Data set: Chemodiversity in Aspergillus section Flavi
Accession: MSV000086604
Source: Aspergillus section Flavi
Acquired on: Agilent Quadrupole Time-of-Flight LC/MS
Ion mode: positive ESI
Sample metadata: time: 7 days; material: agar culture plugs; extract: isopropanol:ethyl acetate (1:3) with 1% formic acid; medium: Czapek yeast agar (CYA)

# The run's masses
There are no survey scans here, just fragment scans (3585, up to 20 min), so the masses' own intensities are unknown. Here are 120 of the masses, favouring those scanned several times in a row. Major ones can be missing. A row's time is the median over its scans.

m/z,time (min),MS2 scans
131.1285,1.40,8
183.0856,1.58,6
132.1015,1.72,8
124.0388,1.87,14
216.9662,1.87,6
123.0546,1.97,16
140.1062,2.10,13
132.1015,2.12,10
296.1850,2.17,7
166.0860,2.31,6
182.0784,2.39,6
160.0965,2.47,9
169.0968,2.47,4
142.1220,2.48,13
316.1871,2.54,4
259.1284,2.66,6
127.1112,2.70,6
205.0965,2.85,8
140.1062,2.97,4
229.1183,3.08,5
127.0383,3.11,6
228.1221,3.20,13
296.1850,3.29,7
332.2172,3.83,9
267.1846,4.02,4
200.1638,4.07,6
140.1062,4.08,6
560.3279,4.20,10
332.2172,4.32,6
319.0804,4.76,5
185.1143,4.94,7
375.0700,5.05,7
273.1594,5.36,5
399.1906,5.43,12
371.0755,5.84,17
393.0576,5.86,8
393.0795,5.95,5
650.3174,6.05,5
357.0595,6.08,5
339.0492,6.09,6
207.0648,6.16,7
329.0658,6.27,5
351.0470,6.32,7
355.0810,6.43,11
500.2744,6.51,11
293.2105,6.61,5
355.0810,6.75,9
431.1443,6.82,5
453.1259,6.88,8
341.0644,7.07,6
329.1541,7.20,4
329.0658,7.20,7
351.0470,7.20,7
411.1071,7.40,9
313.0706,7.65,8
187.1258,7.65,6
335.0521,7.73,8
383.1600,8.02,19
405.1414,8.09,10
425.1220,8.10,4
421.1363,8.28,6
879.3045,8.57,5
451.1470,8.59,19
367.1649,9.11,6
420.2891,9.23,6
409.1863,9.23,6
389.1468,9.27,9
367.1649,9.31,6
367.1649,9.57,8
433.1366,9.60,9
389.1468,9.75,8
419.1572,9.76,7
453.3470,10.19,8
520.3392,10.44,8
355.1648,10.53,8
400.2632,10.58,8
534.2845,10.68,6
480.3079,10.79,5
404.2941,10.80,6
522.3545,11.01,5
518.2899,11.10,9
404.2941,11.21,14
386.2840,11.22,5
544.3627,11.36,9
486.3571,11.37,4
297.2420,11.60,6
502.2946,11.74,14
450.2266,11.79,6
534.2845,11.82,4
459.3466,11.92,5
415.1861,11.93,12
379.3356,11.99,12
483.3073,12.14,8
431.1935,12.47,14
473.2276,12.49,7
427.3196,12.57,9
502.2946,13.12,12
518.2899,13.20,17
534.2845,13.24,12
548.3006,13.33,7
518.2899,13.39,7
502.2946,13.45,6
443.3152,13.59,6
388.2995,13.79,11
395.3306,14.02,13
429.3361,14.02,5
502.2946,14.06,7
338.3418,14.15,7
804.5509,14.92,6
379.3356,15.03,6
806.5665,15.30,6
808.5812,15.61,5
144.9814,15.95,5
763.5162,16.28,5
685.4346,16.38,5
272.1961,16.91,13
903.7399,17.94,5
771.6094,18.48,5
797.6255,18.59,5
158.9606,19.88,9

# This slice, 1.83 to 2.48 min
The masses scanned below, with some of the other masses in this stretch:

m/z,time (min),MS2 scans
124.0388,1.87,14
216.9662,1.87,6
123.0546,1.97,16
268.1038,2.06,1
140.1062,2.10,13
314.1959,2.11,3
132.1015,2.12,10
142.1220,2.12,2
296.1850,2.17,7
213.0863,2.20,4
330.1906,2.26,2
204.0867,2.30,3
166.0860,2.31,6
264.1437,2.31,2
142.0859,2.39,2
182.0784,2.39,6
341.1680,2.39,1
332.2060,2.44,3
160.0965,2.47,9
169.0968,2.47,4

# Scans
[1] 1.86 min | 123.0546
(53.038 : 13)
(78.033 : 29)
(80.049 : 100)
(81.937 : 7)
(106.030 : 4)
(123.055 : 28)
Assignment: C6H6N2O, seen as [M+H]+; assigned to Nicotinamide, NC(=O)c1cccnc1. Confidence 0.99. Likely class: Pyridines and derivatives.
Chance of each structure for C6H6N2O [M+H]+: 0.99 Nicotinamide, NC(=O)c1cccnc1; 0.01 not listed
Peak assignments: 53.038 C4H5+ loss of C2H2N2O; 78.033 C5H4N+ loss of CH3NO; 80.049 C5H6N+ loss of HNCO; 123.055 precursor

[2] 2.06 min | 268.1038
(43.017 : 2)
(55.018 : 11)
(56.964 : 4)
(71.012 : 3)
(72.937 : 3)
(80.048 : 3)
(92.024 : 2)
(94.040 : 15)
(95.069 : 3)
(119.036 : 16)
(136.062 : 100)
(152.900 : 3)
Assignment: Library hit: Adenosine; C10H13N5O4; [M+H]+; Nc1ncnc2c1ncn2C1OC(CO)C(O)C1O.
Peak assignments: 55.018 C3H3O+; 92.024 C4H2N3+ loss of C6H12N2O4; 94.040 C4H4N3+ loss of C6H10N2O4; 119.036 C5H3N4+ loss of C5H11NO4; 136.062 C5H6N5+ protonated adenine

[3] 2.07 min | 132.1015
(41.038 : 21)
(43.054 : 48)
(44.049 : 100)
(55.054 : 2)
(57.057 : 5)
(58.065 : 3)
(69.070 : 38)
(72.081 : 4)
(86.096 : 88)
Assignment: Tentative: Leucine (C6H13NO2, [M+H]+), CC(C)CC(N)C(=O)O, or a close isomer. Could also be Isoleucine (CCC(C)C(N)C(=O)O).
Peak assignments: 41.038 C3H5+ loss of C3H9NO2; 43.054 C3H7+ loss of C3H7NO2; 44.049 C2H6N+ loss of C4H8O2; 69.070 C5H9+ loss of CH5NO2; 86.096 C5H12N+ loss of CH2O2

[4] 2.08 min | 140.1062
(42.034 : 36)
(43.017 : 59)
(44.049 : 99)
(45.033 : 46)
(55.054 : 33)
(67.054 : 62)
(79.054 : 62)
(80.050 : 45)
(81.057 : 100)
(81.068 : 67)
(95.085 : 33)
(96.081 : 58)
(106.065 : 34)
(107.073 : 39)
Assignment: Ion C8H14NO+, likely [M+H]+ of C8H13NO; structure open. Confidence 0.72.
Peak assignments: 42.034 C2H4N+ loss of C6H10O; 43.017 C2H3O+ loss of C6H11N; 44.049 C2H6N+ loss of C6H8O; 45.033 C2H5O+ loss of C6H9N; 55.054 C4H7+ loss of C4H7NO; 67.054 C5H7+ loss of C3H7NO; 79.054 C6H7+ loss of C2H7NO; 80.050 C5H6N+ loss of C3H8O; 95.085 C7H11+ loss of CH3NO; 96.081 C6H10N+ loss of C2H4O; 106.065 C7H8N+; 107.073 C7H9N+•

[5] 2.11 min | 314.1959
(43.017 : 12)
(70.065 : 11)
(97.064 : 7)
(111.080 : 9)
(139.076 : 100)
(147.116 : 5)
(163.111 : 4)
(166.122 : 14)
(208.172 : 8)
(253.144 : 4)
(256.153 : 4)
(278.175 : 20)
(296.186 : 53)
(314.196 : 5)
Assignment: Ion C16H28NO5+, likely [M+H]+ of C16H27NO5; structure open. Confidence 0.78.
Peak assignments: 43.017 C2H3O+; 70.065 C4H8N+; 97.064 C6H9O+; 111.080 C7H11O+; 139.076 C8H11O2+ loss of C8H17NO3; 147.116 C11H15+ loss of C5H13NO5; 163.111 C11H15O+ loss of C5H13NO4; 166.122 C10H16NO+ loss of C6H12O4; 253.144 C14H21O4+ loss of C2H7NO; 256.153 C13H22NO4+ loss of C3H6O; 278.175 C16H24NO3+ loss of 2 H2O; 296.186 C16H26NO4+ loss of H2O; 314.196 precursor

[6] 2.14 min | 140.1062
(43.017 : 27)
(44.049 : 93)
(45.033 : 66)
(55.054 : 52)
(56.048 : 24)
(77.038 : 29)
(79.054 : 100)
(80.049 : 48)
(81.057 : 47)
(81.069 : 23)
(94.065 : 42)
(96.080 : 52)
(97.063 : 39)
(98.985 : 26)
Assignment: Ion formula C8H14NO+; adduct and structure open. Confidence 0.99.
Peak assignments: 43.017 C2H3O+ loss of C6H11N; 44.049 C2H6N+ loss of C6H8O; 45.033 C2H5O+ loss of C6H9N; 55.054 C4H7+ loss of C4H7NO; 56.048 C3H6N+ loss of C5H8O; 77.038 C6H5+; 79.054 C6H7+ loss of C2H7NO; 80.049 C5H6N+ loss of C3H8O; 81.069 C6H9+ loss of C2H5NO; 94.065 C6H8N+ loss of C2H6O; 96.080 C6H10N+ loss of C2H4O

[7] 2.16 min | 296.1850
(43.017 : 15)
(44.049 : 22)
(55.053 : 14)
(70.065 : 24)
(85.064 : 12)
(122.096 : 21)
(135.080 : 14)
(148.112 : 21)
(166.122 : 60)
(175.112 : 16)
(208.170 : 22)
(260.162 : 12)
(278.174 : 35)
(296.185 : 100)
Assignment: Ion formula C16H26NO4+; adduct and structure open. Confidence 1.00.
Peak assignments: 43.017 C2H3O+; 44.049 C2H6N+; 55.053 C4H7+; 70.065 C4H8N+; 85.064 C5H9O+; 122.096 C8H12N+ loss of C8H14O4; 135.080 C9H11O+ loss of C7H15NO3; 148.112 C10H14N+ loss of C6H12O4; 166.122 C10H16NO+ loss of C6H10O3; 175.112 C12H15O+ loss of C4H11NO3; 208.170 C13H22NO+ loss of C3H4O3; 278.174 C16H24NO3+ loss of H2O; 296.185 precursor

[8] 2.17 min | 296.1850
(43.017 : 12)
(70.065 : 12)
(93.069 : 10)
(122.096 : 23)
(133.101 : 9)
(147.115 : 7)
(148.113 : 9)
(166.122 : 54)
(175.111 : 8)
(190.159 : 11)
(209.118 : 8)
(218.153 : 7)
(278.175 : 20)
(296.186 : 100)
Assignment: Ion formula C16H26NO4+; adduct and structure open. Confidence 1.00.
Peak assignments: 43.017 C2H3O+; 70.065 C4H8N+; 93.069 C7H9+; 122.096 C8H12N+ loss of C8H14O4; 133.101 C10H13+ loss of C6H13NO4; 147.115 C11H15+ loss of C5H11NO4; 166.122 C10H16NO+ loss of C6H10O3; 175.111 C12H15O+ loss of C4H11NO3; 190.159 C13H20N+ loss of C3H6O4; 209.118 C12H17O3+ loss of C4H9NO; 218.153 C14H20NO+ loss of C2H6O3; 278.175 C16H24NO3+ loss of H2O; 296.186 precursor

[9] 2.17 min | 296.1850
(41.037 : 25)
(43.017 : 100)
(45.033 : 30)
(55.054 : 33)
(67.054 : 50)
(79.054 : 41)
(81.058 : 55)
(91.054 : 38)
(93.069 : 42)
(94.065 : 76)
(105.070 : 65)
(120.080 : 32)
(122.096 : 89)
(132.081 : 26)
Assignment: Ion C16H26NO4+, likely [M+H]+ of C16H25NO4; structure open. Confidence 0.72.
Peak assignments: 43.017 C2H3O+; 45.033 C2H5O+; 55.054 C4H7+; 67.054 C5H7+; 79.054 C6H7+; 91.054 C7H7+; 93.069 C7H9+; 94.065 C6H8N+; 105.070 C8H9+ loss of C8H17NO4; 120.080 C8H10N+ loss of C8H16O4; 122.096 C8H12N+ loss of C8H14O4; 132.081 C9H10N+ loss of C7H16O4

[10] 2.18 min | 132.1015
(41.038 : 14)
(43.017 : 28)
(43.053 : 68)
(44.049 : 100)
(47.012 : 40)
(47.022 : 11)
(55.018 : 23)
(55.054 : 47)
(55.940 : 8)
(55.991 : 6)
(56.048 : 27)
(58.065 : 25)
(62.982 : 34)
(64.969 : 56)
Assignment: Ion C6H14NO2+, likely [M+H]+ of C6H13NO2; structure open. Confidence 0.92.
Peak assignments: 41.038 C3H5+ loss of C3H9NO2; 43.053 C3H7+ loss of C3H7NO2; 44.049 C2H6N+ loss of C4H8O2; 47.012 CH3O2+ loss of C5H11N; 55.018 C3H3O+; 55.054 C4H7+ loss of C2H7NO2; 58.065 C3H8N+ loss of C3H6O2

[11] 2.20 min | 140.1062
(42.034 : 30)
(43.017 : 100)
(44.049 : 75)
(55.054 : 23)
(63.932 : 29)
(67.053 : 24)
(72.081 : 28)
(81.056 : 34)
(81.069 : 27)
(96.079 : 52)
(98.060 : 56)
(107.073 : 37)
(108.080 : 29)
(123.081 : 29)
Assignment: Ion formula C8H14NO+; adduct and structure open. Confidence 0.99.
Peak assignments: 42.034 C2H4N+ loss of C6H10O; 43.017 C2H3O+ loss of C6H11N; 44.049 C2H6N+ loss of C6H8O; 55.054 C4H7+ loss of C4H7NO; 67.053 C5H7+ loss of C3H7NO; 72.081 C4H10N+ loss of C4H4O; 81.069 C6H9+ loss of C2H5NO; 98.060 C5H8NO+ loss of C3H6; 107.073 C7H9N+•; 108.080 C7H10N+ loss of CH4O; 123.081 C8H11O+ loss of NH3

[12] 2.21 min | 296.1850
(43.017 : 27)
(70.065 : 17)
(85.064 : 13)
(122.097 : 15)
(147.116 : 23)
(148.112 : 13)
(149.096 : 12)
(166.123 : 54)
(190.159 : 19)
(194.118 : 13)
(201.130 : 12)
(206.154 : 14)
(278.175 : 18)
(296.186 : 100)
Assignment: Ion C16H26NO4+, likely [M+H]+ of C16H25NO4; structure open. Confidence 0.92.
Peak assignments: 43.017 C2H3O+; 70.065 C4H8N+; 85.064 C5H9O+; 122.097 C8H12N+ loss of C8H14O4; 147.116 C11H15+ loss of C5H11NO4; 148.112 C10H14N+ loss of C6H12O4; 149.096 C10H13O+ loss of C6H13NO3; 166.123 C10H16NO+ loss of C6H10O3; 190.159 C13H20N+ loss of C3H6O4; 194.118 C11H16NO2+ loss of C5H10O2; 206.154 C13H20NO+ loss of C3H6O3; 278.175 C16H24NO3+ loss of H2O; 296.186 precursor

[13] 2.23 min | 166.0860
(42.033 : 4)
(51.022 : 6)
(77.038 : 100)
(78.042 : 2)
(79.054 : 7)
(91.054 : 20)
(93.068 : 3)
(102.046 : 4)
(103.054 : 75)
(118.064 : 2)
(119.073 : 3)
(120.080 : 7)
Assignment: [M+H]+, C9H11NO2, NC(Cc1ccccc1)C(=O)O, Phenylalanine [level 2]. Belongs to Carboxylic acids and derivatives.
Peak assignments: 42.033 C2H4N+ loss of C7H8O2; 51.022 C4H3+ loss of C5H9NO2; 77.038 C6H5+ phenyl; 79.054 C6H7+ (piece *c1ccccc1); 91.054 C7H7+ benzyl/tropylium; 93.068 C7H9+ (piece *Cc1ccccc1); 103.054 C8H7+ loss of CH5NO2; 118.064 C8H8N+ loss of CH4O2; 120.080 C8H10N+ phenylalanine immonium

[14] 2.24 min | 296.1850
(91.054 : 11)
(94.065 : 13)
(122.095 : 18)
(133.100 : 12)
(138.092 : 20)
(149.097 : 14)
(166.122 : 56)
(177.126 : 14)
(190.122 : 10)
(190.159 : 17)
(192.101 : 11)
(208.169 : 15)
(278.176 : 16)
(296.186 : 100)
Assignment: Ion C16H26NO4+, likely [M+H]+ of C16H25NO4; structure open. Confidence 0.84.
Peak assignments: 91.054 C7H7+; 94.065 C6H8N+; 122.095 C8H12N+ loss of C8H14O4; 133.100 C10H13+ loss of C6H13NO4; 138.092 C8H12NO+ loss of C8H14O3; 149.097 C10H13O+ loss of C6H13NO3; 166.122 C10H16NO+ loss of C6H10O3; 177.126 C12H17O+ loss of C4H9NO3; 190.122 C12H16NO+ loss of C4H10O3; 190.159 C13H20N+ loss of C3H6O4; 192.101 C11H14NO2+ loss of C5H12O2; 208.169 C13H22NO+ loss of C3H4O3; 278.176 C16H24NO3+ loss of H2O; 296.186 precursor

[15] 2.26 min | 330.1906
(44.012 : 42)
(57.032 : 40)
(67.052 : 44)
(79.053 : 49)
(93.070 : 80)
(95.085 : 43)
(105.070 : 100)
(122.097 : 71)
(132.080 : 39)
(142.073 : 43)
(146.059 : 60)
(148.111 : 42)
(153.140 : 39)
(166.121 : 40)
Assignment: Ion C16H28NO6+, likely [M+H]+ of C16H27NO6; structure open. This scan alone may not settle the call. Confidence 0.78.
Peak assignments: 57.032 C3H5O+; 79.053 C6H7+; 93.070 C7H9+; 95.085 C7H11+; 105.070 C8H9+; 122.097 C8H12N+; 132.080 C9H10N+; 146.059 C9H8NO+; 148.111 C10H14N+ loss of C6H14O6; 166.121 C10H16NO+ loss of C6H12O5

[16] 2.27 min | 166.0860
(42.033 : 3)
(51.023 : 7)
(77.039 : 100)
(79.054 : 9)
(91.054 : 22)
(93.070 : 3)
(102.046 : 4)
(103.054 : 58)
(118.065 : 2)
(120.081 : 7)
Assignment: Neutral formula C9H11NO2 ([M+H]+); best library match Phenylalanine, SMILES NC(Cc1ccccc1)C(=O)O. Stereochemistry is not determined. Class: Organic acids and derivatives / Carboxylic acids and derivatives.
Peak assignments: 42.033 C2H4N+ loss of C7H8O2; 51.023 C4H3+ loss of C5H9NO2; 77.039 C6H5+ phenyl; 79.054 C6H7+ (piece *c1ccccc1); 91.054 C7H7+ benzyl/tropylium; 93.070 C7H9+ (piece *Cc1ccccc1); 103.054 C8H7+ loss of CH5NO2; 118.065 C8H8N+ loss of CH4O2; 120.081 C8H10N+ phenylalanine immonium

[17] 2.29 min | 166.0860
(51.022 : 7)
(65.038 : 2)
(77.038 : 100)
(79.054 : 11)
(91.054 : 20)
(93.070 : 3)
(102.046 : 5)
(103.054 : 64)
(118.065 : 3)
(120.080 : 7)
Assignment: Phenylalanine, C9H11NO2, [M+H]+, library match (level 2). SMILES C(=O)(O)C(N)Cc1ccccc1 Isomers are not excluded. Compound class: Organic acids and derivatives > Carboxylic acids and derivatives.
Peak assignments: 51.022 C4H3+ loss of C5H9NO2; 65.038 C5H5+ loss of C4H7NO2; 77.038 C6H5+ phenyl; 79.054 C6H7+ (piece *c1ccccc1); 91.054 C7H7+ benzyl/tropylium; 93.070 C7H9+ (piece *Cc1ccccc1); 103.054 C8H7+ loss of CH5NO2; 118.065 C8H8N+ loss of CH4O2; 120.080 C8H10N+ phenylalanine immonium

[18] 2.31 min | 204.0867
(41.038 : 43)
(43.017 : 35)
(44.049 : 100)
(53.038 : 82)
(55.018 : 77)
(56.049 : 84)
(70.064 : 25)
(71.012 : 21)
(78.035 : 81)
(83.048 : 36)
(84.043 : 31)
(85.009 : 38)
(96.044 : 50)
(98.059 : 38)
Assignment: Ion formula C8H14NO5+; adduct and structure open. Confidence 0.98.
Chance of each structure: 0.07 CC(=O)NC1C2OCC(O2)C(O)C1O as [M+H]+; 0.06 CC(=O)NC1=CC(O)C(CO)OC1O as [M+H]+; 0.05 CC(=O)NC1C(O)OC2COC1C2O as [M+H]+; 0.05 CC(=O)NC1C(O)OC2C(O)COC12 as [M+H]+ (in silico); 0.04 N-acetylglucosamine, CC(=O)NC1C(O)OC(CO)C(O)C1O as [M+H-H2O]+; 0.73 not listed
Peak assignments: 41.038 C3H5+ loss of C5H9NO5; 43.017 C2H3O+ loss of C6H11NO4; 44.049 C2H6N+ loss of C6H8O5; 53.038 C4H5+ loss of C4H9NO5; 55.018 C3H3O+ loss of C5H11NO4; 56.049 C3H6N+ loss of C5H8O5; 70.064 C4H8N+ loss of C4H6O5; 71.012 C3H3O2+ loss of C5H11NO3; 83.048 C5H7O+ loss of C3H7NO4; 96.044 C5H6NO+ loss of C3H8O4; 98.059 C5H8NO+ loss of C3H6O4

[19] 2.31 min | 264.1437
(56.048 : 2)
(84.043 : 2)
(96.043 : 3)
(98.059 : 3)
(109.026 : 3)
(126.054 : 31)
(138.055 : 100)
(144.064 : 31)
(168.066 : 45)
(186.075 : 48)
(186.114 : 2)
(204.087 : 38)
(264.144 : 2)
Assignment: Ion C11H22NO6+, likely [M+H]+ of C11H21NO6; structure open. Confidence 0.99. Likely class: Organooxygen compounds.
Chance of each structure for C11H21NO6 [M+H]+: 0.35 CC(=O)NC1C(OC(C)C)OC(CO)C(O)C1O; 0.15 CCCOC1OC(CO)C(O)C(O)C1NC(C)=O; 0.04 CCCOC1C(O)C(CO)OC(O)C1NC(C)=O; 0.46 not listed
Peak assignments: 126.054 C6H8NO2+; 138.055 C7H8NO2+; 144.064 C6H10NO3+ loss of C5H12O3; 168.066 C8H10NO3+; 186.075 C8H12NO4+; 204.087 C8H14NO5+ loss of C3H8O; 264.144 precursor

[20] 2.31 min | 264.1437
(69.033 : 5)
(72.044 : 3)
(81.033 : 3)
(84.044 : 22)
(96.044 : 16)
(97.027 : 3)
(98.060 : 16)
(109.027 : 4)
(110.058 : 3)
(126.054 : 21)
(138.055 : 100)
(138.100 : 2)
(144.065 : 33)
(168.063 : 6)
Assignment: Ion C11H22NO6+, likely [M+H]+ of C11H21NO6; structure open. Confidence 0.99. Likely class: Organooxygen compounds.
Chance of each structure for C11H21NO6 [M+H]+: 0.25 CC(=O)NC1C(OC(C)C)OC(CO)C(O)C1O; 0.12 CCCOC1OC(CO)C(O)C(O)C1NC(C)=O; 0.63 not listed
Peak assignments: 69.033 C4H5O+ loss of C7H17NO5; 84.044 C4H6NO+ loss of C7H16O5; 96.044 C5H6NO+; 98.060 C5H8NO+ loss of C6H14O5; 126.054 C6H8NO2+; 138.055 C7H8NO2+; 144.065 C6H10NO3+ loss of C5H12O3

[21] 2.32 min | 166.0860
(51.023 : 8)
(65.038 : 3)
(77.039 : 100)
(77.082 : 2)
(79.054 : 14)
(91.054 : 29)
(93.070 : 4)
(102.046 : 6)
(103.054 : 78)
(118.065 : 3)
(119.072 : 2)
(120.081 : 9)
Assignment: Phenylalanine, C9H11NO2, [M+H]+, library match (level 2). SMILES C(N)(Cc1ccccc1)C(=O)O No standard was run, so an isomer is possible. (Organic acids and derivatives / Carboxylic acids and derivatives).
Peak assignments: 51.023 C4H3+ loss of C5H9NO2; 65.038 C5H5+ loss of C4H7NO2; 77.039 C6H5+ phenyl; 79.054 C6H7+ (piece *c1ccccc1); 91.054 C7H7+ benzyl/tropylium; 93.070 C7H9+ (piece *Cc1ccccc1); 103.054 C8H7+ loss of CH5NO2; 118.065 C8H8N+ loss of CH4O2; 120.081 C8H10N+ phenylalanine immonium

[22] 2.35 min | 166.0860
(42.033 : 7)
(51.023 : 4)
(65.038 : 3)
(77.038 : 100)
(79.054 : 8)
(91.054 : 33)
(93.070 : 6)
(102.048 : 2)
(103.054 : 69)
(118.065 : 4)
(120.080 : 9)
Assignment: [M+H]+, C9H11NO2, NC(Cc1ccccc1)C(=O)O, Phenylalanine [level 2] A positional isomer or stereoisomer could give the same spectrum. Compound class: Carboxylic acids and derivatives.
Peak assignments: 42.033 C2H4N+ loss of C7H8O2; 51.023 C4H3+ loss of C5H9NO2; 65.038 C5H5+ loss of C4H7NO2; 77.038 C6H5+ phenyl; 79.054 C6H7+ (piece *c1ccccc1); 91.054 C7H7+ benzyl/tropylium; 93.070 C7H9+ (piece *Cc1ccccc1); 103.054 C8H7+ loss of CH5NO2; 118.065 C8H8N+ loss of CH4O2; 120.080 C8H10N+ phenylalanine immonium

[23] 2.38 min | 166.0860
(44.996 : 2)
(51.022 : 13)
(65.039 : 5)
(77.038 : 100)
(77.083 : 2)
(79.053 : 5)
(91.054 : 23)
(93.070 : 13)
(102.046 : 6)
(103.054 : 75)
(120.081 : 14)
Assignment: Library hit: Phenylalanine; C9H11NO2; [M+H]+; NC(Cc1ccccc1)C(=O)O.
Peak assignments: 51.022 C4H3+ loss of C5H9NO2; 65.039 C5H5+ loss of C4H7NO2; 77.038 C6H5+ phenyl; 79.053 C6H7+ (piece *c1ccccc1); 91.054 C7H7+ benzyl/tropylium; 93.070 C7H9+ (piece *Cc1ccccc1); 103.054 C8H7+ loss of CH5NO2; 120.081 C8H10N+ phenylalanine immonium

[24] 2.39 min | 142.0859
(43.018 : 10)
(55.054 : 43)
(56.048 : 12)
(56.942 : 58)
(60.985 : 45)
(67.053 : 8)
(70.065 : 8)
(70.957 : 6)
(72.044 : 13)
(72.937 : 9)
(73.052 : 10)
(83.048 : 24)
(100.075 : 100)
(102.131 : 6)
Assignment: Ion formula C7H12NO2+; adduct and structure open. Confidence 1.00.
Peak assignments: 43.018 C2H3O+ loss of C5H9NO; 55.054 C4H7+ loss of C3H5NO2; 67.053 C5H7+ loss of C2H5NO2; 70.065 C4H8N+ loss of C3H4O2; 72.044 C3H6NO+ loss of C4H6O; 83.048 C5H7O+ loss of C2H5NO; 100.075 C5H10NO+ loss of C2H2O

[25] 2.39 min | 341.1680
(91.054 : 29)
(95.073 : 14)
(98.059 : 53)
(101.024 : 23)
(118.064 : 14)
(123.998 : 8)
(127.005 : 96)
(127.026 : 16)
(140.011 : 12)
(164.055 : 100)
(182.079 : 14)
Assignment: Likely C2:0 N-Acyl 5-aminovaleric acid, CC(=O)NCCCCC(=O)O (C7H13NO3, [2M+Na]+). This ion alone may not settle the call. Confidence 0.80.
Peak assignments: 91.054 C7H7+; 98.059 C5H8NO+; 101.024 C4H5O3+; 118.064 C8H8N+; 164.055 C5H10NO5+ loss of C9H16NNaO; 182.079 C7H13NNaO3+ loss of C7H13NO3

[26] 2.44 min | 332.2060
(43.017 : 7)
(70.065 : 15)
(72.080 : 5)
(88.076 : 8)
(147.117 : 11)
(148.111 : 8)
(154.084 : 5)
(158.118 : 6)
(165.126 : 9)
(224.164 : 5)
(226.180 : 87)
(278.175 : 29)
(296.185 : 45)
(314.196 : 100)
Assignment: Ion C16H30NO6+, likely [M+H]+ of C16H29NO6; structure open. Confidence 0.98.
Peak assignments: 43.017 C2H3O+; 70.065 C4H8N+; 72.080 C4H10N+; 88.076 C4H10NO+; 147.117 C11H15+; 148.111 C10H14N+; 158.118 C8H16NO2+ loss of C8H14O4; 165.126 C11H17O+ loss of C5H13NO5; 224.164 C13H22NO2+ loss of C3H8O4; 226.180 C13H24NO2+ loss of C3H6O4; 278.175 C16H24NO3+ loss of 3 H2O; 296.185 C16H26NO4+ loss of 2 H2O; 314.196 C16H28NO5+ loss of H2O

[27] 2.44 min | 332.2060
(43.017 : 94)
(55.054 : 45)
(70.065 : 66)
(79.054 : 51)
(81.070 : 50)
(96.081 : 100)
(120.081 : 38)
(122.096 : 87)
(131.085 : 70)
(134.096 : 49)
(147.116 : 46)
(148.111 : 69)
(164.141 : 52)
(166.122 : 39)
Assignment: Ion C16H30NO6+, likely [M+H]+ of C16H29NO6; structure open. This scan alone may not settle the call. Confidence 0.91.
Peak assignments: 43.017 C2H3O+; 55.054 C4H7+; 70.065 C4H8N+; 79.054 C6H7+; 81.070 C6H9+; 96.081 C6H10N+; 120.081 C8H10N+; 122.096 C8H12N+; 131.085 C10H11+; 134.096 C9H12N+; 147.116 C11H15+; 148.111 C10H14N+; 166.122 C10H16NO+ loss of C6H14O5

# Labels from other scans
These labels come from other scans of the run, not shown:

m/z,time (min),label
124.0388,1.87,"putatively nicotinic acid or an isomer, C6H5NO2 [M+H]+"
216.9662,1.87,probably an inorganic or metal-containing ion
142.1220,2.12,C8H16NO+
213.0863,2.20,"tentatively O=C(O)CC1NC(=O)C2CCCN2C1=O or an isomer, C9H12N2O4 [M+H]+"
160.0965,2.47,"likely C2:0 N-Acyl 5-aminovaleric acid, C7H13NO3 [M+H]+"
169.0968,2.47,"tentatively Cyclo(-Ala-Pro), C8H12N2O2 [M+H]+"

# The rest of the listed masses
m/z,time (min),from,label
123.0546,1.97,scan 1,"Nicotinamide, C6H6N2O [M+H]+"
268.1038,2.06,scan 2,"putatively Adenosine, C10H13N5O4 [M+H]+"
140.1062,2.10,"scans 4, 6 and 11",probably C8H13NO [M+H]+
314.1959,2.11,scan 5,probably C16H27NO5 [M+H]+
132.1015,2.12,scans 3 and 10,"tentatively Leucine or an isomer, C6H13NO2 [M+H]+"
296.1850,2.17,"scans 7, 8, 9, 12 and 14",probably C16H25NO4 [M+H]+
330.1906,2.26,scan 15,probably C16H27NO6 [M+H]+
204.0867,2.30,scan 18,C8H14NO5+
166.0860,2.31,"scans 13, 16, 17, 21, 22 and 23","putatively Phenylalanine, C9H11NO2 [M+H]+"
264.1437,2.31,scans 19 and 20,probably C11H21NO6 [M+H]+
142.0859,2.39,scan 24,C7H12NO2+
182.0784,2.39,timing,probably [M+Na]+ of the molecule that gives 160.0965 (likely C2:0 N-Acyl 5-aminovaleric acid)
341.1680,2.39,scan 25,"likely C2:0 N-Acyl 5-aminovaleric acid, C7H13NO3 [2M+Na]+"
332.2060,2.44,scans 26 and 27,probably C16H29NO6 [M+H]+

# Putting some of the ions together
- At 2.47 min, 2 masses probably come from one molecule, likely C2:0 N-Acyl 5-aminovaleric acid (C7H13NO3): 160.0965 [M+H]+ and 182.0784 [M+Na]+.